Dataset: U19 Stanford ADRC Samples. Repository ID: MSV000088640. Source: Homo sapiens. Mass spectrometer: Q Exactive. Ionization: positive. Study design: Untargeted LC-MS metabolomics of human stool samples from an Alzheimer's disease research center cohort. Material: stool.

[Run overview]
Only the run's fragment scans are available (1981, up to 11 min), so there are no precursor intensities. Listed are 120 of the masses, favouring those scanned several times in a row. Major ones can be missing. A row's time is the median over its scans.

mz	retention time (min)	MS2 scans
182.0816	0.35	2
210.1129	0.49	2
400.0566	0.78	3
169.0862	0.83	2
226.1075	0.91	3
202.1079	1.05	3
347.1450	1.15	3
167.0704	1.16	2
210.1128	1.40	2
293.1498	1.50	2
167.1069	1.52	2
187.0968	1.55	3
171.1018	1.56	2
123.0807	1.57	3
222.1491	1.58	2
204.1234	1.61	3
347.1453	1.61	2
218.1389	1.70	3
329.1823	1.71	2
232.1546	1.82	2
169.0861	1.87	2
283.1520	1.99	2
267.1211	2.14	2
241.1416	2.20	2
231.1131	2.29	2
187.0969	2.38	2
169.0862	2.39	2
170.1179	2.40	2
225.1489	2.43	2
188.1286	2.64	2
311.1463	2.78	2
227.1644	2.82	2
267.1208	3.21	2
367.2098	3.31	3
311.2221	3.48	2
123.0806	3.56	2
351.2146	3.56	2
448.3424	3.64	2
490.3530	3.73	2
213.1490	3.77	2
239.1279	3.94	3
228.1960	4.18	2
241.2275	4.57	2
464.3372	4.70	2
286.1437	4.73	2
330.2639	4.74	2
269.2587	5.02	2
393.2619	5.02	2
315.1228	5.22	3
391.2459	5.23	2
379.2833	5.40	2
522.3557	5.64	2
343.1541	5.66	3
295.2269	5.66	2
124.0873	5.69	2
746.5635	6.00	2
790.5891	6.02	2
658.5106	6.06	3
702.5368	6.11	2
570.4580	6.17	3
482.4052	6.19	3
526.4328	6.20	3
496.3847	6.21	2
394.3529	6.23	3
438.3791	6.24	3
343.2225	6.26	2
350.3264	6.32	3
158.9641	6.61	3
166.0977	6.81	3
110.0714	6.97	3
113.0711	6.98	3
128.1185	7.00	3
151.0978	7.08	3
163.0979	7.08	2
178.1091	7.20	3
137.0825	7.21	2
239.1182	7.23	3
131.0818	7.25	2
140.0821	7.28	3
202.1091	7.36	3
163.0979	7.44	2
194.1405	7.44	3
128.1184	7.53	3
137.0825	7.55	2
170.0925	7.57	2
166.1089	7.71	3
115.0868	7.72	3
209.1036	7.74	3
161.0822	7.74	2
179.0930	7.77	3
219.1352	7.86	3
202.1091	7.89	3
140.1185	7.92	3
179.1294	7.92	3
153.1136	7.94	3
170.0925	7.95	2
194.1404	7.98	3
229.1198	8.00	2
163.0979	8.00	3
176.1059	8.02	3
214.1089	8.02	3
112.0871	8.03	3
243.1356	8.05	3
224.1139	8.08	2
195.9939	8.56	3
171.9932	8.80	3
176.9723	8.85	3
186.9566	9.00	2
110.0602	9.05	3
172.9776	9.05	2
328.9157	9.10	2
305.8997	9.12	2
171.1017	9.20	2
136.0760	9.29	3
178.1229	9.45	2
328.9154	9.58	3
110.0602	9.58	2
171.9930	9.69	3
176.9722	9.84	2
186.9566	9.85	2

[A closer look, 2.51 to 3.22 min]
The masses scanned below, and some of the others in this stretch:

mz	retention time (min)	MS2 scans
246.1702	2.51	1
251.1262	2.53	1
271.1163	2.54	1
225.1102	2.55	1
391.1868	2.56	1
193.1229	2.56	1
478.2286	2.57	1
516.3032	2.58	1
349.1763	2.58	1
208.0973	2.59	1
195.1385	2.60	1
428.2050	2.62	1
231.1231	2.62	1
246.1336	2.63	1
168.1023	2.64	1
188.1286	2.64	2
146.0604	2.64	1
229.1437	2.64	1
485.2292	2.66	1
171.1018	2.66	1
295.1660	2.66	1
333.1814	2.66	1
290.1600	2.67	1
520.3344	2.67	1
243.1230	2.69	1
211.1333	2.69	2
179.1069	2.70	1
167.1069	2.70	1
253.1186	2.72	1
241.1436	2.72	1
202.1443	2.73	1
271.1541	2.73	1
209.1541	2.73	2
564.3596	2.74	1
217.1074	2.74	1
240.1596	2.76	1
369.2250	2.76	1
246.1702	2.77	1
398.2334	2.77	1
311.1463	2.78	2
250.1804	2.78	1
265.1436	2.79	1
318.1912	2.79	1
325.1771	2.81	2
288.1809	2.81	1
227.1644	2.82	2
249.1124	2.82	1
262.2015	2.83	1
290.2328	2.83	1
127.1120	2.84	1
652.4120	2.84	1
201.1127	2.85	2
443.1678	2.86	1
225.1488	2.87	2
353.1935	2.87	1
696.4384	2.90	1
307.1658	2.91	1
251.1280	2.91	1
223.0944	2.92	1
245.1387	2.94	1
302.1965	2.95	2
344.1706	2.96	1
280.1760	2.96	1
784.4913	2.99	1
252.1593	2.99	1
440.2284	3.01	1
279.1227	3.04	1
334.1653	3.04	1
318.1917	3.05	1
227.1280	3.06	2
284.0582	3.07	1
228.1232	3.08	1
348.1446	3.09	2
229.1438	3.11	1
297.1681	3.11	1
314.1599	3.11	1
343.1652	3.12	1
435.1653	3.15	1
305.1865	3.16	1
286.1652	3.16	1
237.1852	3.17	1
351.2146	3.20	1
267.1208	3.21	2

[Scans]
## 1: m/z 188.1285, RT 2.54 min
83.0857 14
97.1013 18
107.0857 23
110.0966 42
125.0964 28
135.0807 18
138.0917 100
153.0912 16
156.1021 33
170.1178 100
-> C9H18NO3+; most likely C9H17NO3 as [M+H]+. No structure assigned. Estimated probability 0.74.
Peak formulas, by exact mass: m/z 83.0857 C6H11+; m/z 97.1013 C7H13+ (C2H5NO3 lost); m/z 107.0857 C8H11+; m/z 110.0966 C7H12N+ (C2H6O3 lost); m/z 125.0964 C8H13O+ (CH5NO2 lost); m/z 135.0807 C9H11O+ (2 H2O + NH3 lost); m/z 138.0917 C8H12NO+; m/z 153.0912 C9H13O2+ (H2O + NH3 lost); m/z 156.1021 C8H14NO2+ (CH4O lost); m/z 170.1178 C9H16NO2+ (H2O lost)

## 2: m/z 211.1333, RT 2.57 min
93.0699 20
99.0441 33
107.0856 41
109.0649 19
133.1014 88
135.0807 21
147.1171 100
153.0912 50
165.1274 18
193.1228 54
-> The ion is C12H19O3+. Estimated probability 1.00.
Peak formulas, by exact mass: m/z 93.0699 C7H9+; m/z 99.0441 C5H7O2+; m/z 107.0856 C8H11+; m/z 109.0649 C7H9O+; m/z 133.1014 C10H13+ (C2H6O3 lost); m/z 135.0807 C9H11O+ (C3H8O2 lost); m/z 147.1171 C11H15+ (CH2O2 + H2O lost); m/z 153.0912 C9H13O2+ (C3H6O lost); m/z 165.1274 C11H17O+ (CH2O2 lost); m/z 193.1228 C12H17O2+ (H2O lost)

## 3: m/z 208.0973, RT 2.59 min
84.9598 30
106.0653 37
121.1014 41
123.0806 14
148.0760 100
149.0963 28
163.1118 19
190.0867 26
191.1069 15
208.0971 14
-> The ion is C11H14NO3+. Estimated probability 0.92.
Peak formulas, by exact mass: m/z 106.0653 C7H8N+; m/z 121.1014 C9H13+ (C2HNO3 lost); m/z 123.0806 C8H11O+ (C3H3NO2 lost); m/z 148.0760 C9H10NO+ (C2H4O2 lost); m/z 149.0963 C10H13O+ (CHNO2 lost); m/z 190.0867 C11H12NO2+ (H2O lost); m/z 208.0971 precursor

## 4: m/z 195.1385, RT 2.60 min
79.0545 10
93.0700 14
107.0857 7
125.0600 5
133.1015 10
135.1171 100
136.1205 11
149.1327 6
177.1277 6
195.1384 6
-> The ion is C12H19O2+. Estimated probability 1.00.
Peak formulas, by exact mass: m/z 79.0545 C6H7+; m/z 93.0700 C7H9+; m/z 107.0857 C8H11+ (C4H8O2 lost); m/z 125.0600 C7H9O2+ (C5H10 lost); m/z 133.1015 C10H13+ (C2H6O2 lost); m/z 135.1171 C10H15+ (C2H4O2 lost); m/z 149.1327 C11H17+ (CH2O2 lost); m/z 177.1277 C12H17O+ (H2O lost); m/z 195.1384 precursor

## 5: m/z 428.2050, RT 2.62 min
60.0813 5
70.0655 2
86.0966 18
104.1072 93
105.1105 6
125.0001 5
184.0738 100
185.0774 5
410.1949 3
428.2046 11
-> Probably LPC 9:1;O2, C17H34NO9P, as [M+H]+. Estimated probability 0.78.
Peak formulas, by exact mass: m/z 60.0813 C3H10N+; m/z 86.0966 C5H12N+; m/z 104.1072 C5H14NO+; m/z 125.0001 C2H6O4P+; m/z 184.0738 C5H15NO4P+; m/z 428.2046 precursor

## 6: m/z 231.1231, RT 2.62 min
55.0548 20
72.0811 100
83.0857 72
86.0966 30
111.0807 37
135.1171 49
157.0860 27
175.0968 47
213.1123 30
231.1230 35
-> Losses from the precursor: H2O to 213.1123. Small ions: 111.0807 C7H11O+, 86.0966 C5H12N+, 83.0857 C6H11+, 72.0811 C4H10N+, 55.0548 C4H7+. Commonly read as 86.0966 (leucine or isoleucine immonium), though other structures fit.

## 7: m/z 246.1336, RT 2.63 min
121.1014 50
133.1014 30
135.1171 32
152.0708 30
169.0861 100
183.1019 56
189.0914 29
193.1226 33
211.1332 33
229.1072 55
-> The ion is C11H20NO5+. Estimated probability 1.00.
Peak formulas, by exact mass: m/z 121.1014 C9H13+; m/z 133.1014 C10H13+; m/z 135.1171 C10H15+; m/z 152.0708 C8H10NO2+; m/z 169.0861 C9H13O3+ (C2H7NO2 lost); m/z 183.1019 C10H15O3+ (CH5NO2 lost); m/z 229.1072 C11H17O5+ (NH3 lost)

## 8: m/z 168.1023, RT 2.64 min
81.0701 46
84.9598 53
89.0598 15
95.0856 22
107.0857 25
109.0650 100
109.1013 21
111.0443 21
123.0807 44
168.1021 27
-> C9H14NO2+; most likely C9H13NO2 as [M+H]+. No structure assigned. Estimated probability 0.74.
Ranked candidates for C9H13NO2 [M+H]+: Azaspirodecanedione, O=C1CC2(CCCC2)CC(=O)N1, p=0.42; something else, p=0.58
Peak formulas, by exact mass: m/z 81.0701 C6H9+ (C3H5NO2 lost); m/z 95.0856 C7H11+ (C2H3NO2 lost); m/z 107.0857 C8H11+ (CH3NO2 lost); m/z 109.0650 C7H9O+ (C2H5NO lost); m/z 109.1013 C8H13+ (CHNO2 lost); m/z 111.0443 C6H7O2+ (C3H7N lost); m/z 123.0807 C8H11O+ (CH3NO lost); m/z 168.1021 precursor

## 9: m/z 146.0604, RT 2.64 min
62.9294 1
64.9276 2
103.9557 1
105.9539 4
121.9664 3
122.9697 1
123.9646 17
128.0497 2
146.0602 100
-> Tentative composition C9H8NO+.

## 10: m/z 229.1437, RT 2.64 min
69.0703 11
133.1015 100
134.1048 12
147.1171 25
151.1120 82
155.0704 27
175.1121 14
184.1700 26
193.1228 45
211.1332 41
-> C12H21O4+; most likely C12H20O4 as [M+H]+. No structure assigned. Estimated probability 0.93.
Ranked candidates for C12H20O4 [M+H]+: 11-hydroxy-9,10-dihydrojasmonic acid, CC(O)CCCC1C(=O)CCC1CC(=O)O, p=0.09; 12-hydroxy-9,10-dihydrojasmonic acid, O=C(O)CC1CCC(=O)C1CCCCCO, p=0.06; CCC(O)CCC1C(=O)CCC1CC(=O)O (in silico), p=0.03; something else, p=0.82
Peak formulas, by exact mass: m/z 69.0703 C5H9+; m/z 133.1015 C10H13+; m/z 147.1171 C11H15+; m/z 151.1120 C10H15O+ (C2H6O3 lost); m/z 155.0704 C8H11O3+ (C4H10O lost); m/z 175.1121 C12H15O+ (3 H2O lost); m/z 193.1228 C12H17O2+ (2 H2O lost); m/z 211.1332 C12H19O3+ (H2O lost)

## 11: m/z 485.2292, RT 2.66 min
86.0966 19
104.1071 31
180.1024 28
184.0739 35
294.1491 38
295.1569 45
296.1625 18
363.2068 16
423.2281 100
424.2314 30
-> Candidate ion formulas, none certain: C26H33N2O7+ 0.71. Top candidate: [M+H]+ of C26H32N2O7. Assuming C26H33N2O7+: assigned ions: 423.2281 C25H31N2O4+, 363.2068 C23H27N2O2+, 294.1491 C19H20NO2+, 180.1024 C10H14NO2+, 104.1071 C5H14NO+, 86.0966 C5H12N+.

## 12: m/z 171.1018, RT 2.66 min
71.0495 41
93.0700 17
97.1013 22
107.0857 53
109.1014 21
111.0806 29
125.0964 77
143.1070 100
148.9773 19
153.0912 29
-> Comes out with scan 1, and the two masses fit one molecule, C9H17NO3, as [M+H]+ there and [M+H-NH3]+ here. So this ion is probably C9H15O3+.
Peak formulas, by exact mass: m/z 71.0495 C4H7O+; m/z 93.0700 C7H9+ (C2H6O3 lost); m/z 97.1013 C7H13+ (C2H2O3 lost); m/z 107.0857 C8H11+ (CH2O2 + H2O lost); m/z 109.1014 C8H13+ (CH2O3 lost); m/z 111.0806 C7H11O+ (C2H4O2 lost); m/z 125.0964 C8H13O+ (CH2O2 lost); m/z 143.1070 C8H15O2+ (CO lost); m/z 153.0912 C9H13O2+ (H2O lost)

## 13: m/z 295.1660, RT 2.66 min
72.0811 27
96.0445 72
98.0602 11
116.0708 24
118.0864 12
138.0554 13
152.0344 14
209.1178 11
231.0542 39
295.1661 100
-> The ion is C15H23N2O4+. Estimated probability 0.97.
Peak formulas, by exact mass: m/z 72.0811 C4H10N+; m/z 96.0445 C5H6NO+; m/z 98.0602 C5H8NO+; m/z 116.0708 C5H10NO2+; m/z 118.0864 C5H12NO2+; m/z 138.0554 C7H8NO2+; m/z 152.0344 C7H6NO3+; m/z 209.1178 C12H17O3+ (C3H6N2O lost); m/z 295.1661 precursor

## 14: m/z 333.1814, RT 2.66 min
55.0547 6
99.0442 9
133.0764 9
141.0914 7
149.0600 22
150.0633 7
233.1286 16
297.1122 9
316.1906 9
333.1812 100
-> C18H25N2O4+; most likely C18H24N2O4 as [M+H]+. No structure assigned. A better scan would help confirm this. Estimated probability 0.76.
Peak formulas, by exact mass: m/z 55.0547 C4H7+; m/z 99.0442 C5H7O2+; m/z 133.0764 C8H9N2+; m/z 141.0914 C8H13O2+; m/z 149.0600 C9H9O2+; m/z 233.1286 C13H17N2O2+; m/z 333.1812 precursor

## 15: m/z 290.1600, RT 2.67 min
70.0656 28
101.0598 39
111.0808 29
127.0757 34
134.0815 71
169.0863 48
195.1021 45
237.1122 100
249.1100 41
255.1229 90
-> The ion is C13H24NO6+. Estimated probability 0.99.
Peak formulas, by exact mass: m/z 101.0598 C5H9O2+; m/z 111.0808 C7H11O+; m/z 127.0757 C7H11O2+; m/z 169.0863 C9H13O3+; m/z 195.1021 C11H15O3+; m/z 237.1122 C13H17O4+ (2 H2O + NH3 lost); m/z 255.1229 C13H19O5+ (H2O + NH3 lost)

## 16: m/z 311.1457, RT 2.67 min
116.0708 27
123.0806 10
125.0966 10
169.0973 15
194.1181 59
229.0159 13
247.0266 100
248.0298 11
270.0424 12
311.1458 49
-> Tentative composition C14H24NaO6+. A better scan would help confirm this. Much of the strong signal is not assigned to this ion.

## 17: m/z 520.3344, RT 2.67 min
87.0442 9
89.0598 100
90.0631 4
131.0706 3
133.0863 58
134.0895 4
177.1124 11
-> C22H46O12, seen as [M+NH4]+. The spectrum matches undecaethylene glycol, OCCOCCOCCOCCOCCOCCOCCOCCOCCOCCOCCO (MSI level 2). Stereochemistry is not determined.
Peak formulas, by exact mass: m/z 87.0442 C4H7O2+; m/z 89.0598 C4H9O2+ (piece *CCOCCO); m/z 131.0706 C6H11O3+; m/z 133.0863 C6H13O3+ (piece *CCOCCOCCO); m/z 177.1124 C8H17O4+ (piece *CCOCCOCCOCCO)

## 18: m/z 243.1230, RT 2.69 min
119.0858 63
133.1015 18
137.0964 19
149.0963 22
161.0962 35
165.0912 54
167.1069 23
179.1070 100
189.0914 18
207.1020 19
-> The ion is C12H19O5+. Estimated probability 1.00.
Peak formulas, by exact mass: m/z 119.0858 C9H11+; m/z 133.1015 C10H13+; m/z 137.0964 C9H13O+; m/z 149.0963 C10H13O+ (C2H6O4 lost); m/z 161.0962 C11H13O+; m/z 165.0912 C10H13O2+ (C2H6O3 lost); m/z 167.1069 C10H15O2+ (C2H4O3 lost); m/z 179.1070 C11H15O2+ (CH2O2 + H2O lost); m/z 189.0914 C12H13O2+ (3 H2O lost); m/z 207.1020 C12H15O3+ (2 H2O lost)

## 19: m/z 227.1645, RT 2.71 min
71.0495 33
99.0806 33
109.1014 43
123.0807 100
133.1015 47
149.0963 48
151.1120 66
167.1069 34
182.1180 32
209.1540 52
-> C13H23O3+; most likely C13H22O3 as [M+H]+. No structure assigned. Estimated probability 0.97.
Peak formulas, by exact mass: m/z 71.0495 C4H7O+; m/z 99.0806 C6H11O+; m/z 109.1014 C8H13+; m/z 123.0807 C8H11O+; m/z 133.1015 C10H13+; m/z 149.0963 C10H13O+; m/z 151.1120 C10H15O+ (C3H8O2 lost); m/z 167.1069 C10H15O2+ (C3H8O lost); m/z 209.1540 C13H21O2+ (H2O lost)

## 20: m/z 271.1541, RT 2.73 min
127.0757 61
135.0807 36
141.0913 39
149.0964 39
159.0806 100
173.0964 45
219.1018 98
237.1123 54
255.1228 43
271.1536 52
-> The ion is C14H23O5+. Estimated probability 0.91.
Peak formulas, by exact mass: m/z 127.0757 C7H11O2+; m/z 135.0807 C9H11O+; m/z 141.0913 C8H13O2+; m/z 149.0964 C10H13O+; m/z 159.0806 C11H11O+; m/z 173.0964 C12H13O+; m/z 219.1018 C13H15O3+; m/z 237.1123 C13H17O4+; m/z 255.1228 C13H19O5+ (CH4 lost); m/z 271.1536 precursor

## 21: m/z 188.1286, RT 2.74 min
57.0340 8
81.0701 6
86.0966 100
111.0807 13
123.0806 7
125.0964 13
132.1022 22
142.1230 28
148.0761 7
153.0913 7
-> C9H18NO3+; most likely C9H17NO3 as [M+H]+. No structure assigned. Estimated probability 0.91.
Ranked candidates for C9H17NO3 [M+H]+: 4-methyl-2-(propanoylamino)pentanoic acid, CCC(=O)NC(CC(C)C)C(=O)O, p=0.20; something else, p=0.80
Peak formulas, by exact mass: m/z 57.0340 C3H5O+; m/z 81.0701 C6H9+; m/z 86.0966 C5H12N+; m/z 111.0807 C7H11O+ (C2H7NO2 lost); m/z 123.0806 C8H11O+; m/z 125.0964 C8H13O+ (CH5NO2 lost); m/z 132.1022 C6H14NO2+ (C3H4O lost); m/z 142.1230 C8H16NO+ (CH2O2 lost); m/z 153.0913 C9H13O2+ (H2O + NH3 lost)

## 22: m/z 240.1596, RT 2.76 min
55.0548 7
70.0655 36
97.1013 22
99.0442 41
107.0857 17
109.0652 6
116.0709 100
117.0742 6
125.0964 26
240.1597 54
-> The ion is C13H22NO3+. Estimated probability 1.00. Likely class: Carboxylic acids and derivatives.
Peak formulas, by exact mass: m/z 55.0548 C4H7+; m/z 70.0655 C4H8N+; m/z 97.1013 C7H13+; m/z 99.0442 C5H7O2+; m/z 107.0857 C8H11+; m/z 109.0652 C7H9O+; m/z 116.0709 C5H10NO2+; m/z 125.0964 C8H13O+; m/z 240.1597 precursor

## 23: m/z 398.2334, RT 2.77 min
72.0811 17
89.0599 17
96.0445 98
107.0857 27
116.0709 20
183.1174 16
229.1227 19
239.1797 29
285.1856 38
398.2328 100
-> Tentative composition C24H32NO4+. Estimated probability 0.56.
Peak formulas, by exact mass: m/z 72.0811 C4H10N+; m/z 96.0445 C5H6NO+; m/z 107.0857 C8H11+; m/z 116.0709 C5H10NO2+; m/z 183.1174 C14H15+; m/z 229.1227 C15H17O2+; m/z 239.1797 C18H23+; m/z 285.1856 C19H25O2+; m/z 398.2328 precursor

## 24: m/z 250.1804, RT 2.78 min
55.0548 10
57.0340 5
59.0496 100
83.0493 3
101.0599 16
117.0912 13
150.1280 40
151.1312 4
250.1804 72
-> The ion is C15H24NO2+. Estimated probability 1.00.
Peak formulas, by exact mass: m/z 55.0548 C4H7+; m/z 57.0340 C3H5O+; m/z 59.0496 C3H7O+; m/z 101.0599 C5H9O2+; m/z 117.0912 C6H13O2+; m/z 150.1280 C10H16N+; m/z 250.1804 precursor

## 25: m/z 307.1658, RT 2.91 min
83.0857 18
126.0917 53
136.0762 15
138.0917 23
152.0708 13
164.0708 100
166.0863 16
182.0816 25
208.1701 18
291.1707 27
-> Tentative composition C16H23N2O4+. Estimated probability 0.51.
Peak formulas, by exact mass: m/z 83.0857 C6H11+; m/z 126.0917 C7H12NO+; m/z 136.0762 C8H10NO+; m/z 138.0917 C8H12NO+; m/z 152.0708 C8H10NO2+; m/z 164.0708 C9H10NO2+; m/z 166.0863 C9H12NO2+; m/z 182.0816 C9H12NO3+; m/z 208.1701 C13H22NO+ (C3HNO3 lost)

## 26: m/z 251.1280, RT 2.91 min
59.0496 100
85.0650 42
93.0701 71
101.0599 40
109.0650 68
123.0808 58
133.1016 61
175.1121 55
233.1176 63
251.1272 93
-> The ion is C14H19O4+. Estimated probability 0.98.
Peak formulas, by exact mass: m/z 59.0496 C3H7O+; m/z 85.0650 C5H9O+; m/z 93.0701 C7H9+; m/z 101.0599 C5H9O2+; m/z 109.0650 C7H9O+; m/z 123.0808 C8H11O+; m/z 133.1016 C10H13+; m/z 175.1121 C12H15O+ (C2H4O3 lost); m/z 233.1176 C14H17O3+ (H2O lost); m/z 251.1272 precursor

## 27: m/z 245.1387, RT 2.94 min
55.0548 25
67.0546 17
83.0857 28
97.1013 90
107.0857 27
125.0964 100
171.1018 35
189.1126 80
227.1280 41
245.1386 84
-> The ion is best explained as C12H21O5+.
Peak formulas, by exact mass: m/z 55.0548 C4H7+; m/z 67.0546 C5H7+; m/z 83.0857 C6H11+; m/z 97.1013 C7H13+; m/z 107.0857 C8H11+; m/z 125.0964 C8H13O+; m/z 171.1018 C9H15O3+ (C3H6O2 lost); m/z 189.1126 C9H17O4+ (C3H4O lost); m/z 227.1280 C12H19O4+ (H2O lost); m/z 245.1386 precursor

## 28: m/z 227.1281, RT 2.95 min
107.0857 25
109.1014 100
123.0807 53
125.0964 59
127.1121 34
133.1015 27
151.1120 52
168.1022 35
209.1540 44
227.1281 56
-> The ion is C12H19O4+. Estimated probability 1.00.
Peak formulas, by exact mass: m/z 107.0857 C8H11+; m/z 109.1014 C8H13+; m/z 123.0807 C8H11O+; m/z 125.0964 C8H13O+; m/z 127.1121 C8H15O+; m/z 133.1015 C10H13+ (C2H6O4 lost); m/z 151.1120 C10H15O+ (C2H4O3 lost); m/z 227.1281 precursor

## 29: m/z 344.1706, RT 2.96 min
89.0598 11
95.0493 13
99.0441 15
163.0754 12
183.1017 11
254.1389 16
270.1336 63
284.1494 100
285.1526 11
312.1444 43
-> Tentative composition C16H26NO7+. Estimated probability 0.58.
Peak formulas, by exact mass: m/z 89.0598 C4H9O2+; m/z 95.0493 C6H7O+; m/z 99.0441 C5H7O2+; m/z 163.0754 C10H11O2+; m/z 183.1017 C10H15O3+; m/z 254.1389 C13H20NO4+ (C3H6O3 lost); m/z 270.1336 C13H20NO5+ (C3H6O2 lost); m/z 284.1494 C14H22NO5+ (C2H4O2 lost); m/z 312.1444 C15H22NO6+ (CH4O lost)

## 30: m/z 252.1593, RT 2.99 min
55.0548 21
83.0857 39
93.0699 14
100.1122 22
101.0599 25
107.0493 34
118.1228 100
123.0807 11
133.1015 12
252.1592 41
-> The ion is C14H22NO3+. Estimated probability 1.00.
Peak formulas, by exact mass: m/z 55.0548 C4H7+; m/z 83.0857 C6H11+; m/z 93.0699 C7H9+; m/z 100.1122 C6H14N+; m/z 101.0599 C5H9O2+; m/z 107.0493 C7H7O+; m/z 118.1228 C6H16NO+; m/z 123.0807 C8H11O+; m/z 133.1015 C10H13+; m/z 252.1592 precursor

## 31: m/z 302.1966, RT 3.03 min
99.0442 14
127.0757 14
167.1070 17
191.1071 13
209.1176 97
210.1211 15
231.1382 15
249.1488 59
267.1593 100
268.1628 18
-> C15H28NO5+; most likely C15H24O5 as [M+NH4]+. No structure assigned. Estimated probability 0.98.
Peak formulas, by exact mass: m/z 99.0442 C5H7O2+; m/z 127.0757 C7H11O2+; m/z 167.1070 C10H15O2+; m/z 191.1071 C12H15O2+; m/z 209.1176 C12H17O3+; m/z 231.1382 C15H19O2+; m/z 249.1488 C15H21O3+ (2 H2O + NH3 lost); m/z 267.1593 C15H23O4+ (H2O + NH3 lost)

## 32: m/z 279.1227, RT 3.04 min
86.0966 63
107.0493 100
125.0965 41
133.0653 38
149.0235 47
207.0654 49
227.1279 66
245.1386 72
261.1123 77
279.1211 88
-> Losses from the precursor: H2O to 261.1123, C6H10O4 to 133.0653. Small ions: 125.0965 C8H13O+, 107.0493 C7H7O+, 86.0966 C5H12N+. Commonly read as 86.0966 (leucine or isoleucine immonium), though other structures fit.

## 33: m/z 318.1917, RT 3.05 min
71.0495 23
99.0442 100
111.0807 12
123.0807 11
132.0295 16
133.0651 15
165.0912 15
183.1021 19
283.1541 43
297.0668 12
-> C15H28NO6+; most likely C15H24O6 as [M+NH4]+. No structure assigned. Estimated probability 0.91.
Peak formulas, by exact mass: m/z 71.0495 C4H7O+; m/z 99.0442 C5H7O2+; m/z 111.0807 C7H11O+; m/z 123.0807 C8H11O+; m/z 133.0651 C9H9O+; m/z 165.0912 C10H13O2+; m/z 183.1021 C10H15O3+; m/z 283.1541 C15H23O5+ (H2O + NH3 lost)

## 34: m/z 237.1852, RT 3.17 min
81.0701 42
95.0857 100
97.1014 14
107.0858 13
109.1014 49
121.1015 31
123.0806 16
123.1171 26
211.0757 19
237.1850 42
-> C15H25O2+; most likely C15H24O2 as [M+H]+. No structure assigned. Estimated probability 0.84.
Peak formulas, by exact mass: m/z 81.0701 C6H9+; m/z 95.0857 C7H11+; m/z 97.1014 C7H13+; m/z 107.0858 C8H11+; m/z 109.1014 C8H13+; m/z 121.1015 C9H13+; m/z 123.0806 C8H11O+; m/z 123.1171 C9H15+; m/z 237.1850 precursor

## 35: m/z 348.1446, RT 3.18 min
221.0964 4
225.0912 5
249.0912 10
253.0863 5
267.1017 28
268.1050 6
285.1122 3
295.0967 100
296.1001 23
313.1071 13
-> C18H22NO6+; most likely C18H18O6 as [M+NH4]+. No structure assigned. Estimated probability 0.97.
Ranked candidates for C18H18O6 [M+NH4]+: O=C(O)CCc1ccc(O)c(-c2cc(CCC(=O)O)ccc2O)c1, p=0.21; 2,2-bis(3-hydroxyphenyl)hexanedioic acid, O=C(O)CCCC(C(=O)O)(c1cccc(O)c1)c1cccc(O)c1, p=0.05; something else, p=0.74
Peak formulas, by exact mass: m/z 221.0964 C16H13O+; m/z 225.0912 C15H13O2+; m/z 249.0912 C17H13O2+; m/z 253.0863 C16H13O3+; m/z 267.1017 C17H15O3+; m/z 295.0967 C18H15O4+ (2 H2O + NH3 lost); m/z 313.1071 C18H17O5+ (H2O + NH3 lost)

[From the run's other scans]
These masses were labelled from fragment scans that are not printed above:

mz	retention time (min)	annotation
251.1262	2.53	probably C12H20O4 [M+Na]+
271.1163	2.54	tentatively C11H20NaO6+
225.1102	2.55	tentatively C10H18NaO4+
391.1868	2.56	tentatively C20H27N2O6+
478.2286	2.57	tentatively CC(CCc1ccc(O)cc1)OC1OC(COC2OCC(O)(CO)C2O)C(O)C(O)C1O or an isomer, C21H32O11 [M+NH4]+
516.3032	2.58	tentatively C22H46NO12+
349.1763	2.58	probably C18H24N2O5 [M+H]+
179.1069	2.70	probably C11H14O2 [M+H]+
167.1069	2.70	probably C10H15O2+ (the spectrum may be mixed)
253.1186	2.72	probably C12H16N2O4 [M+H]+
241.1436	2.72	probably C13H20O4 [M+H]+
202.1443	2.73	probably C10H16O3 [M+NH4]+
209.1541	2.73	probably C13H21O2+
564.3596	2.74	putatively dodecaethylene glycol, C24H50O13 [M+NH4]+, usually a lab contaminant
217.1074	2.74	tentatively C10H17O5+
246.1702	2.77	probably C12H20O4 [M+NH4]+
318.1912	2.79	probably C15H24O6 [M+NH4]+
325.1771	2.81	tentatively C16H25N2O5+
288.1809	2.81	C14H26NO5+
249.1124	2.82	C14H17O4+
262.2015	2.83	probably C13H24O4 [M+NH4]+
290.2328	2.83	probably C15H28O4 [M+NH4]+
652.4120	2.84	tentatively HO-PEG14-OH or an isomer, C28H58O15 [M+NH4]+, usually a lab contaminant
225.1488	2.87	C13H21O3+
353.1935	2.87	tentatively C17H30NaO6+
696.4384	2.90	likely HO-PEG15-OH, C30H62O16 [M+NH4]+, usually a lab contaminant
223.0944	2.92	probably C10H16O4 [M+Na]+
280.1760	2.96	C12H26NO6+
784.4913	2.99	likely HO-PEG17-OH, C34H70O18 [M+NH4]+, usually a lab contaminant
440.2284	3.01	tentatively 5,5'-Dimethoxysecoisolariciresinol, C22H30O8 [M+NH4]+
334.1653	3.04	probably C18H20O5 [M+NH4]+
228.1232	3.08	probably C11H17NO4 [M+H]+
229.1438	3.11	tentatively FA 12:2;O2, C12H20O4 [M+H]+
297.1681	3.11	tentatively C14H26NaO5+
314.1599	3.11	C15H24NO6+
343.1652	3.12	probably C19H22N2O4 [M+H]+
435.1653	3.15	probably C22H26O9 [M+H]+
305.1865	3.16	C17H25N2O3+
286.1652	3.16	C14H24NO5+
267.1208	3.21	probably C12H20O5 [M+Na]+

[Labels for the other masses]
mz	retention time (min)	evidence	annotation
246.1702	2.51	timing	probably [M+NH4]+ of the molecule that gives 251.1262 (C12H20O4)
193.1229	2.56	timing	probably [M+H-2H2O]+ of the molecule that gives 229.1437 (C12H20O4)
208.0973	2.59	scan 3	C11H14NO3+
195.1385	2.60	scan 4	C12H19O2+
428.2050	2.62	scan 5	likely LPC 9:1;O2, C17H34NO9P [M+H]+
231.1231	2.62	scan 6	unlabelled
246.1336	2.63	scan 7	C11H20NO5+
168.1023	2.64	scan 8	probably C9H13NO2 [M+H]+
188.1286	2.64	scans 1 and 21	probably C9H17NO3 [M+H]+
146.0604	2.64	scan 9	tentatively C9H8NO+
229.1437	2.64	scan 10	probably C12H20O4 [M+H]+
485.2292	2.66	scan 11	unlabelled
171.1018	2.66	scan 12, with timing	probably [M+H-NH3]+ of the molecule that gives 188.1286 (C9H17NO3)
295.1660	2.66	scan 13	C15H23N2O4+
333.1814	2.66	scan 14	probably C18H24N2O4 [M+H]+
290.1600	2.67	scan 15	C13H24NO6+
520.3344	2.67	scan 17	putatively undecaethylene glycol, C22H46O12 [M+NH4]+, usually a lab contaminant
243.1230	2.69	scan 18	C12H19O5+
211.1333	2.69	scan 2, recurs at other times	C12H19O3+ (perhaps background, or a peak's tail)
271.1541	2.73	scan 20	C14H23O5+
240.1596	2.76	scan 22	C13H22NO3+
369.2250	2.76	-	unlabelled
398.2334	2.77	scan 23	tentatively C24H32NO4+
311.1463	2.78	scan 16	tentatively C14H24NaO6+ (the spectrum may be mixed)
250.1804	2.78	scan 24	C15H24NO2+
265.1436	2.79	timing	probably [M+H-2H2O]+ of the molecule that gives 318.1912 (C15H24O6)
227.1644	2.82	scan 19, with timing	probably [M+H-H2O]+ of the molecule that gives 262.2015 (C13H24O4)
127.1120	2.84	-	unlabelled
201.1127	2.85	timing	probably [M+H]+ of the molecule that gives 223.0944 (C10H16O4)
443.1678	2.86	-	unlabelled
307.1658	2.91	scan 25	tentatively C16H23N2O4+
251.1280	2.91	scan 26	C14H19O4+
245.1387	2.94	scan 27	C12H21O5+
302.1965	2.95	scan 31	probably C15H24O5 [M+NH4]+
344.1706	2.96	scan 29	tentatively C16H26NO7+
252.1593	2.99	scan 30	C14H22NO3+
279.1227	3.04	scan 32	unlabelled
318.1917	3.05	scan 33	probably C15H24O6 [M+NH4]+
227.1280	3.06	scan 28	C12H19O4+
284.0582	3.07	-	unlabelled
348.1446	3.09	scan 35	probably C18H18O6 [M+NH4]+
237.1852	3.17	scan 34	probably C15H24O2 [M+H]+
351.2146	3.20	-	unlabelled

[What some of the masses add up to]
- At 2.53 min, 2 masses probably come from one molecule, C12H20O4: 251.1262 [M+Na]+ and 246.1702 [M+NH4]+.
- At 2.64 min, 2 masses probably come from one molecule, C9H17NO3: 188.1286 [M+H]+ and 171.1018 [M+H-NH3]+.
- At 2.64 min, 2 masses probably come from one molecule, C12H20O4: 229.1437 [M+H]+ and 193.1229 [M+H-2H2O]+.
- At 2.79 min, 2 masses probably come from one molecule, C15H24O6: 318.1912 [M+NH4]+ and 265.1436 [M+H-2H2O]+.
- At 2.83 min, 2 masses probably come from one molecule, C13H24O4: 262.2015 [M+NH4]+ and 227.1644 [M+H-H2O]+.
- At 2.92 min, 2 masses probably come from one molecule, C10H16O4: 223.0944 [M+Na]+ and 201.1127 [M+H]+.